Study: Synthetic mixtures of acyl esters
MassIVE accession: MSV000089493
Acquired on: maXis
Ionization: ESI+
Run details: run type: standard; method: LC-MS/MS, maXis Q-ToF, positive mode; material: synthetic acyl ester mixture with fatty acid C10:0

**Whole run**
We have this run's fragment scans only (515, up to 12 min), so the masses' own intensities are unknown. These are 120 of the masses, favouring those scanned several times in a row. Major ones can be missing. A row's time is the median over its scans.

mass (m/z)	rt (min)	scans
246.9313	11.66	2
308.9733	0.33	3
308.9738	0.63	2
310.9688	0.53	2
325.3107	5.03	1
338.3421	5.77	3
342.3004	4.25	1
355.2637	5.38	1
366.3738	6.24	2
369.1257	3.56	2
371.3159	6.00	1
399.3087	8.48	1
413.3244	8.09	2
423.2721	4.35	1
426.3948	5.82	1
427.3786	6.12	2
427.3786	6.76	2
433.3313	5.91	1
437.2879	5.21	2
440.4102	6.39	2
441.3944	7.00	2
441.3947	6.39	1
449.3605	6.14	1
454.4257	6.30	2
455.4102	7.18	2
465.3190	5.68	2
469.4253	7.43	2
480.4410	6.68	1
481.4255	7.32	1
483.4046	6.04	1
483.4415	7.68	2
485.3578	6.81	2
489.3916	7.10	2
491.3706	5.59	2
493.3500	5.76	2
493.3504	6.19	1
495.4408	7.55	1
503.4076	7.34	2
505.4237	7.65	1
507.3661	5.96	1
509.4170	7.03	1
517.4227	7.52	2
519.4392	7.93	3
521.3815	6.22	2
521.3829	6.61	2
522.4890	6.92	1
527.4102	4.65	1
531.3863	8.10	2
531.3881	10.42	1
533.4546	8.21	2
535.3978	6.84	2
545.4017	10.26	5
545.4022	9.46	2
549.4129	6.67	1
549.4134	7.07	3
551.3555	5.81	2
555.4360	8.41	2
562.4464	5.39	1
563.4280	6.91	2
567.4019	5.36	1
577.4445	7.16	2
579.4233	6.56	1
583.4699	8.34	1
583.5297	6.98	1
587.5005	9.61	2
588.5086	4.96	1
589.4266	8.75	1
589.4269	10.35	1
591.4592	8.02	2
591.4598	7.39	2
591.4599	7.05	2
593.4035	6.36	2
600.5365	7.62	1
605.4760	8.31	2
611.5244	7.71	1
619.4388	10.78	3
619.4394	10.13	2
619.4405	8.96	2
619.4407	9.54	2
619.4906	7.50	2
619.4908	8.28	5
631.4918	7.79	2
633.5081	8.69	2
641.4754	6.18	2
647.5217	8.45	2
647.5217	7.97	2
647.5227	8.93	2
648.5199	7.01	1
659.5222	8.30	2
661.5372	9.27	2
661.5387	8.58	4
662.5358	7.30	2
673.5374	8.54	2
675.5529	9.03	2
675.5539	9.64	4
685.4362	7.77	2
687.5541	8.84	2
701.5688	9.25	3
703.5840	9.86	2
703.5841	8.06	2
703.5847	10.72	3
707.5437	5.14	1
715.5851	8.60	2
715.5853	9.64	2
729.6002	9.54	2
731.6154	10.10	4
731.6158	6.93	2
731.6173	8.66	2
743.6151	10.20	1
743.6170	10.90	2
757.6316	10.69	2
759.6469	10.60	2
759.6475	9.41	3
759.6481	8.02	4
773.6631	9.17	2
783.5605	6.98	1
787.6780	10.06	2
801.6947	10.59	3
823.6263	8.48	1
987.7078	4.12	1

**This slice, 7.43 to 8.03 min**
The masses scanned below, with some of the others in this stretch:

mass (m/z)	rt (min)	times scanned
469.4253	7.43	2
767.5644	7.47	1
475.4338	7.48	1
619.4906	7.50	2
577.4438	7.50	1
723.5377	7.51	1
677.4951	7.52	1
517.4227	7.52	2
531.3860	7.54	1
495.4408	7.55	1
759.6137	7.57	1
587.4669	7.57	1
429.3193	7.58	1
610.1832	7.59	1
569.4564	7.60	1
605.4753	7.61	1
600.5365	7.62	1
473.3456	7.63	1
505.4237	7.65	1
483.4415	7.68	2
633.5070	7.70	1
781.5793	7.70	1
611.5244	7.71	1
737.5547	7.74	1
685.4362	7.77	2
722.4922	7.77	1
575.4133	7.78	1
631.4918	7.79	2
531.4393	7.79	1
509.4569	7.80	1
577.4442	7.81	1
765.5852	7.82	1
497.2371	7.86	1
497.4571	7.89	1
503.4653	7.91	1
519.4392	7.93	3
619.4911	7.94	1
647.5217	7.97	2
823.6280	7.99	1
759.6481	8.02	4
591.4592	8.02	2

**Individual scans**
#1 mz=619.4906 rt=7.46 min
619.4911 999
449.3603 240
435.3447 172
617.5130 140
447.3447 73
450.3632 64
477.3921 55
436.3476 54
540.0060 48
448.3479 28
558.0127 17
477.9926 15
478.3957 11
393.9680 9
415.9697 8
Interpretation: Best ion formula, uncertain: C36H68NaO6+. (p = 0.64).
Candidates for C36H68O6 [M+Na]+, with the chance of each:
- 2,2-bis(decanoyloxymethyl)butyl decanoate, CCCCCCCCCC(=O)OCC(CC)(COC(=O)CCCCCCCCC)COC(=O)CCCCCCCCC: 19%
- not listed: 81%
Fragment ions:
- 619.4911 C36H68NaO6+ precursor
- 449.3603 C26H50NaO4+
- 447.3447 C26H48NaO4+
- 435.3447 C25H48NaO4+

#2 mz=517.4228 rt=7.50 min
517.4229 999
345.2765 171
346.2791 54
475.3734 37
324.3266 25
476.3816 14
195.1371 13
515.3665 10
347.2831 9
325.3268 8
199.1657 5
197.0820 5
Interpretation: Ion C31H58NaO4+, likely [M+Na]+ of C31H58O4; structure open. (p = 0.93). Likely class: Fatty Acyls. This ion alone may not settle the call.
Fragment ions:
- 517.4229 C31H58NaO4+ precursor
- 345.2765 C21H38NaO2+
- 195.1371 C12H19O2+

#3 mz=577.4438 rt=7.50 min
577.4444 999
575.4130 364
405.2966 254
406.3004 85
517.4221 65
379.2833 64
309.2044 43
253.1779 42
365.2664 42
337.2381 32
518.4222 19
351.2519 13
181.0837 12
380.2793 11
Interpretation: Ion C33H62NaO6+, likely [M+Na]+ of C33H62O6; structure open. A better scan would help confirm this. (p = 0.75).
Fragment ions:
- 577.4444 C33H62NaO6+ precursor
- 517.4221 C31H58NaO4+ (loss of C2H4O2)
- 405.2966 C23H42NaO4+
- 379.2833 C23H39O4+
- 365.2664 C20H38NaO4+
- 337.2381 C20H33O4+
- 309.2044 C16H30NaO4+
- 253.1779 C13H26NaO3+

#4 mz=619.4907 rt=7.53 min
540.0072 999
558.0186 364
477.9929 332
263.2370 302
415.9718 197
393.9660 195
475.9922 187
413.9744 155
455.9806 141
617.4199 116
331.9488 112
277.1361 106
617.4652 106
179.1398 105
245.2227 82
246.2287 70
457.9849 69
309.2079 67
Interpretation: Best ion formula, uncertain: C36H68NaO6+. This ion alone may not settle the call.

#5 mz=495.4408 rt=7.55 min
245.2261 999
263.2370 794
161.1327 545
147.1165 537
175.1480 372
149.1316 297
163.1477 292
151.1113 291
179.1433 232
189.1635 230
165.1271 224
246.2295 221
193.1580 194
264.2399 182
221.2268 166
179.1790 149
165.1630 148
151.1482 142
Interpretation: Comes out with scan 2, and the two masses fit one molecule, C31H58O4, as [M+Na]+ there and [M+H]+ here. That would make the ion C31H59O4+.
Fragment ions:
- 263.2370 C18H31O+
- 245.2261 C18H29+
- 221.2268 C16H29+
- 193.1580 C13H21O+
- 189.1635 C14H21+
- 179.1790 C13H23+
- 179.1433 C12H19O+
- 175.1480 C13H19+
- 165.1630 C12H21+
- 165.1271 C11H17O+
- 163.1477 C12H19+
- 161.1327 C12H17+
- 151.1482 C11H19+
- 151.1113 C10H15O+
- 149.1316 C11H17+
- 147.1165 C11H15+

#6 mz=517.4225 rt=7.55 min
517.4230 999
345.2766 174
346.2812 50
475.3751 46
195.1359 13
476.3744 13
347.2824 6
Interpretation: Ion C31H58NaO4+, likely [M+Na]+ of C31H58O4; structure open. (p = 0.93). Likely class: Fatty Acyls. This ion alone may not settle the call.
Fragment ions:
- 517.4230 C31H58NaO4+ precursor
- 475.3751 C28H52NaO4+ (loss of C3H6)
- 345.2766 C21H38NaO2+
- 195.1359 C10H20NaO2+

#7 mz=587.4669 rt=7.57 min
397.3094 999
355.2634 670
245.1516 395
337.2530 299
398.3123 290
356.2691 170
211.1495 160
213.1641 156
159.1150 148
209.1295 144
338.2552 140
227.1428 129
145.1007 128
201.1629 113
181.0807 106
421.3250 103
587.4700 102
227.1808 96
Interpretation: The ion is C37H63O5+. (p = 0.94).
Fragment ions:
- 587.4700 C37H63O5+ precursor
- 397.3094 C27H41O2+
- 355.2634 C24H35O2+
- 227.1428 C16H19O+
- 213.1641 C16H21+
- 201.1629 C15H21+
- 145.1007 C11H13+

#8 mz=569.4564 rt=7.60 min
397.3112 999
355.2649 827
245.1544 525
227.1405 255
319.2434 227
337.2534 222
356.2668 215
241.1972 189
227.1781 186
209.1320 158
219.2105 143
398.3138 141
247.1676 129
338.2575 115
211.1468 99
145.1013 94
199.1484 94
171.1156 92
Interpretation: The ion is C37H61O4+.

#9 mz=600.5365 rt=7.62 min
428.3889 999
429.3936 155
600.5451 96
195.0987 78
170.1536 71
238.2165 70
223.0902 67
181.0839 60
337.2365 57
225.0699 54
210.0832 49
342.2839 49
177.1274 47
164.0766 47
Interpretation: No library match. Candidate ion formulas, none certain: C39H70NO3+, score 0.61. If C39H70NO3+: peaks explained: 428.3889 C29H50NO+, 238.2165 C15H28NO+, 177.1274 C12H17O+, 170.1536 C10H20NO+.

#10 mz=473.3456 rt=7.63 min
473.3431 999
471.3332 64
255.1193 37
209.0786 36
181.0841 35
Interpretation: Ion C24H50NaO7+, likely [M+Na]+ of C24H50O7; structure open. A better scan would help confirm this. (p = 0.70).
Candidates for C24H50O7 [M+Na]+, with the chance of each:
- Hexaethylene glycol monododecyl ether, CCCCCCCCCCCCOCCOCCOCCOCCOCCOCCO: 30%
- CC(C)CC(C)CC(CC(C)C)OCCOCCOCCOCCOCCOCCO: 4%
- not listed: 66%

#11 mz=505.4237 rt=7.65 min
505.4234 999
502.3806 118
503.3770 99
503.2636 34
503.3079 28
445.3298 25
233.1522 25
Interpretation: Best ion formula, uncertain: C30H58NaO4+. A better scan would help confirm this.

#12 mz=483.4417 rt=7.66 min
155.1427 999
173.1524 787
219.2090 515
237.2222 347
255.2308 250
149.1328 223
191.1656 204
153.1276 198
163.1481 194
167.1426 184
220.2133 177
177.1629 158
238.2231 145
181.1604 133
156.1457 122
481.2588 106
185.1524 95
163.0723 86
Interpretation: Best ion formula, uncertain: C30H59O4+. A better scan would help confirm this.

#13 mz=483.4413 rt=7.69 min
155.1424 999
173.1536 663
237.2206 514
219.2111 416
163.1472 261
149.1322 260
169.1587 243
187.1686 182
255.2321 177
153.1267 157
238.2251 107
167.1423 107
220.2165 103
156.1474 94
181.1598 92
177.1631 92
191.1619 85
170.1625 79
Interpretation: Ion C30H59O4+, likely [M+H]+ of C30H58O4; structure open. (p = 0.97).
Candidates for C30H58O4 [M+H]+, with the chance of each:
- CCCCCCCCCCCCCCCCCC(CC(=O)O)OC(=O)CCCCCCCCC (in silico): 7%
- 9-decanoyloxyicosanoic acid, CCCCCCCCCCCC(CCCCCCCC(=O)O)OC(=O)CCCCCCCCC: 6%
- CCCCCCCCCCCCCCCCCCC(OC(=O)CCCCCCCCC)C(=O)O (in silico): 3%
- not listed: 84%
Fragment ions:
- 255.2321 C16H31O2+
- 237.2206 C16H29O+
- 219.2111 C16H27+
- 187.1686 C11H23O2+
- 177.1631 C13H21+
- 173.1536 C10H21O2+
- 169.1587 C11H21O+
- 167.1423 C11H19O+
- 163.1472 C12H19+
- 155.1424 C10H19O+
- 153.1267 C10H17O+
- 149.1322 C11H17+

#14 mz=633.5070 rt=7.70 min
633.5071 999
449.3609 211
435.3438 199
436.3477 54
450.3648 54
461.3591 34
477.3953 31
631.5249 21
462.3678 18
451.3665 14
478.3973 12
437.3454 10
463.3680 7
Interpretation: Best ion formula, uncertain: C37H70NaO6+. (p = 0.55).
Fragment ions:
- 633.5071 C37H70NaO6+ precursor
- 477.3953 C30H53O4+
- 461.3591 C27H50NaO4+
- 435.3438 C25H48NaO4+

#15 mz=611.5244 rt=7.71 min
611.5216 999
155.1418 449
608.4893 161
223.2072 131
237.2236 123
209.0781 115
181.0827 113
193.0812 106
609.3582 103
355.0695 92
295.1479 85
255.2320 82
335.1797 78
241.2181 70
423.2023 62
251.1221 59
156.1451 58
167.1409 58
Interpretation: Best ion formula, uncertain: C37H71O6+.

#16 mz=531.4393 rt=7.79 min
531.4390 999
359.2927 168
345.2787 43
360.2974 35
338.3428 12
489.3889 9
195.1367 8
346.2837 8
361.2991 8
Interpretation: Best ion formula, uncertain: C32H60NaO4+. (p = 0.65).
Fragment ions:
- 531.4390 C32H60NaO4+ precursor
- 359.2927 C22H40NaO2+

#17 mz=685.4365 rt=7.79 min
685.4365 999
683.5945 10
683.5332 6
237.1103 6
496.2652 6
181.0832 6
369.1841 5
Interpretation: Best ion formula, uncertain: C42H63NaO4P+. This ion alone may not settle the call.

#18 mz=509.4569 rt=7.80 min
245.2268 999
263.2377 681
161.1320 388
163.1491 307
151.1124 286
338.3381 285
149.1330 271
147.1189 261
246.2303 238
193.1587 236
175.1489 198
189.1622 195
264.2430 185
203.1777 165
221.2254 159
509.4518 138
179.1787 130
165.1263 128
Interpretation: The ion is C32H61O4+. (p = 0.99).
Fragment ions:
- 509.4518 C32H61O4+ precursor
- 263.2377 C18H31O+
- 245.2268 C18H29+
- 221.2254 C16H29+
- 193.1587 C13H21O+
- 179.1787 C13H23+
- 175.1489 C13H19+
- 165.1263 C11H17O+
- 161.1320 C12H17+
- 151.1124 C10H15O+
- 149.1330 C11H17+

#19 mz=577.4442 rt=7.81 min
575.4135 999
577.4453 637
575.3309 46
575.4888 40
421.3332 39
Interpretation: Best ion formula, uncertain: C33H62NaO6+. A better scan would help confirm this.

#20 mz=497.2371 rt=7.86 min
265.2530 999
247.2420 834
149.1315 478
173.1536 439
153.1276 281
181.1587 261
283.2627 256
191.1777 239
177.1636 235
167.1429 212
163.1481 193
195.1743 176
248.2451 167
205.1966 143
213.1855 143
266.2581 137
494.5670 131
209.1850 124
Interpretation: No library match. Formula: undetermined. Low-mass fragments fit 173.1536 C10H21O2+, 167.1429 C11H19O+, 163.1481 C12H19+, 153.1276 C10H17O+.

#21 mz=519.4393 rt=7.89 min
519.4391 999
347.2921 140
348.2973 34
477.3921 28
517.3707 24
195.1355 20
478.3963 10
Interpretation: Likely CCCCCCCCCCCCCCCCCCCC(OC(=O)CCCCCCCCC)C(=O)O or a close isomer (C31H60O4, [M+Na]+). This ion alone may not settle the call. (p = 0.84).
Fragment ions:
- 519.4391 C31H60NaO4+ precursor
- 477.3921 C28H54NaO4+ (loss of C3H6)
- 347.2921 C21H40NaO2+
- 195.1355 C10H20NaO2+

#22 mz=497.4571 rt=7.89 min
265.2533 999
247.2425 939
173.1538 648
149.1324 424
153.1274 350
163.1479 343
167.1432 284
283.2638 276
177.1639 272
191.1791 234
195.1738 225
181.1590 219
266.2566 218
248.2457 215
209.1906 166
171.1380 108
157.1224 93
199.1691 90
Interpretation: Comes out with scan 21, and the two masses fit one molecule, C31H60O4, as [M+Na]+ there and [M+H]+ here. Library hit: CCCCCCCCCCCCCCCCCCCC(OC(=O)CCCCCCCCC)C(=O)O; C31H60O4; [M+H]+. Chain, branch and double-bond positions are not determined.
Fragment ions:
- 283.2638 C18H35O2+
- 265.2533 C18H33O+
- 247.2425 C18H31+
- 209.1906 C14H25O+
- 199.1691 C12H23O2+
- 195.1738 C13H23O+
- 191.1791 C14H23+
- 181.1590 C12H21O+
- 177.1639 C13H21+
- 173.1538 C10H21O2+
- 171.1380 C10H19O2+
- 167.1432 C11H19O+
- 163.1479 C12H19+
- 157.1224 C9H17O2+
- 153.1274 C10H17O+
- 149.1324 C11H17+

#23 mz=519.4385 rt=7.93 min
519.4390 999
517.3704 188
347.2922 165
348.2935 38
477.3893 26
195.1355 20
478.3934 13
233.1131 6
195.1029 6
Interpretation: The ion is C31H60NaO4+. This ion alone may not settle the call.

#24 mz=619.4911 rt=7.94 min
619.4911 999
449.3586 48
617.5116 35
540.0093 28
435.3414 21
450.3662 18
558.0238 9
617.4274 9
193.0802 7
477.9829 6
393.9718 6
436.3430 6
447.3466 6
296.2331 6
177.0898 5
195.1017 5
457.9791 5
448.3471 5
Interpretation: Best ion formula, uncertain: C36H68NaO6+.

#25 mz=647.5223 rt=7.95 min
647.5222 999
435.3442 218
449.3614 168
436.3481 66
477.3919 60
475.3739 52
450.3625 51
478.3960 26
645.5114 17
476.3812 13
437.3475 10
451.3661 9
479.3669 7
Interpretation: Best ion formula, uncertain: C38H72NaO6+.
Fragment ions:
- 647.5222 C38H72NaO6+ precursor
- 475.3739 C28H52NaO4+
- 435.3442 C25H48NaO4+

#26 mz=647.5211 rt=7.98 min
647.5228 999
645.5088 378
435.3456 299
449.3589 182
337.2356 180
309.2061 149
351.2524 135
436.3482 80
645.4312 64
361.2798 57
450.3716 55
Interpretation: Best ion formula, uncertain: C38H72NaO6+. A better scan would help confirm this. (p = 0.76).
Fragment ions:
- 647.5228 C38H72NaO6+ precursor
- 450.3716 C28H50O4+•
- 449.3589 C26H50NaO4+
- 351.2524 C21H35O4+
- 337.2356 C18H34NaO4+
- 309.2061 C18H29O4+

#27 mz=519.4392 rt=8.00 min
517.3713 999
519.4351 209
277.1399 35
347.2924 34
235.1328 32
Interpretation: The ion is C31H60NaO4+. This ion alone may not settle the call. Much of the strong signal is not assigned to this ion.

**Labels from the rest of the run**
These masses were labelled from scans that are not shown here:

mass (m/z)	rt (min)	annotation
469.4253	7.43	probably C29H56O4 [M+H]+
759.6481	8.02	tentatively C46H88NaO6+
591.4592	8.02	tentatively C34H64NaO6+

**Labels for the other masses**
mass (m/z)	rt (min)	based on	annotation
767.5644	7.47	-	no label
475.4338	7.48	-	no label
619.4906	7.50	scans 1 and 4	tentatively C36H68NaO6+
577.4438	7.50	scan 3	probably C33H62O6 [M+Na]+
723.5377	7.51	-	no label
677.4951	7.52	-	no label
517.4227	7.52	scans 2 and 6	probably C31H58O4 [M+Na]+
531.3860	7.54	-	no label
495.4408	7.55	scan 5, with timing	probably [M+H]+ of the molecule that gives 517.4227 (C31H58O4)
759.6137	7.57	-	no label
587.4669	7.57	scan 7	C37H63O5+
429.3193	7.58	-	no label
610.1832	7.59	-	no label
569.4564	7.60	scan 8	probably C37H61O4+
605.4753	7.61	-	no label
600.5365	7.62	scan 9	no label
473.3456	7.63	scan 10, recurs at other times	probably C24H50O7 [M+Na]+ (perhaps background, or a peak's tail)
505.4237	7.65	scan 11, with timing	probably [M+Na]+ of the molecule that gives 483.4415 (C30H58O4)
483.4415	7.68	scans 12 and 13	probably C30H58O4 [M+H]+
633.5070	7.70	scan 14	tentatively C37H70NaO6+
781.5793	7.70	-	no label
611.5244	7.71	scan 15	tentatively C37H71O6+
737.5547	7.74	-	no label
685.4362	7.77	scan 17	tentatively C42H63NaO4P+
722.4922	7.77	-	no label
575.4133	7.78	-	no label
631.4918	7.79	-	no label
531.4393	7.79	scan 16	tentatively C32H60NaO4+
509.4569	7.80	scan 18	C32H61O4+
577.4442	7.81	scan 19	tentatively C33H62NaO6+
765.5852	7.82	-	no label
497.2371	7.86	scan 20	no label
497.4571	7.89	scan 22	putatively CCCCCCCCCCCCCCCCCCCC(OC(=O)CCCCCCCCC)C(=O)O or an isomer, C31H60O4 [M+H]+
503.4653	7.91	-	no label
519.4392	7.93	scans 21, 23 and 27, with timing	probably [M+Na]+ of the molecule that gives 497.4571 (putatively CCCCCCCCCCCCCCCCCCCC(OC(=O)CCCCCCCCC)C(=O)O or an isomer)
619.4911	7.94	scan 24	tentatively C36H68NaO6+
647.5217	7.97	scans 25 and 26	tentatively C38H72NaO6+
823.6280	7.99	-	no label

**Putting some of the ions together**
- At 7.52 min, 2 masses probably come from one molecule, C31H58O4: 517.4227 [M+Na]+ and 495.4408 [M+H]+.
- At 7.68 min, 2 masses probably come from one molecule, C30H58O4: 483.4415 [M+H]+ and 505.4237 [M+Na]+.
- At 7.89 min, 2 masses probably come from one molecule, putatively CCCCCCCCCCCCCCCCCCCC(OC(=O)CCCCCCCCC)C(=O)O or an isomer (C31H60O4): 497.4571 [M+H]+ and 519.4392 [M+Na]+.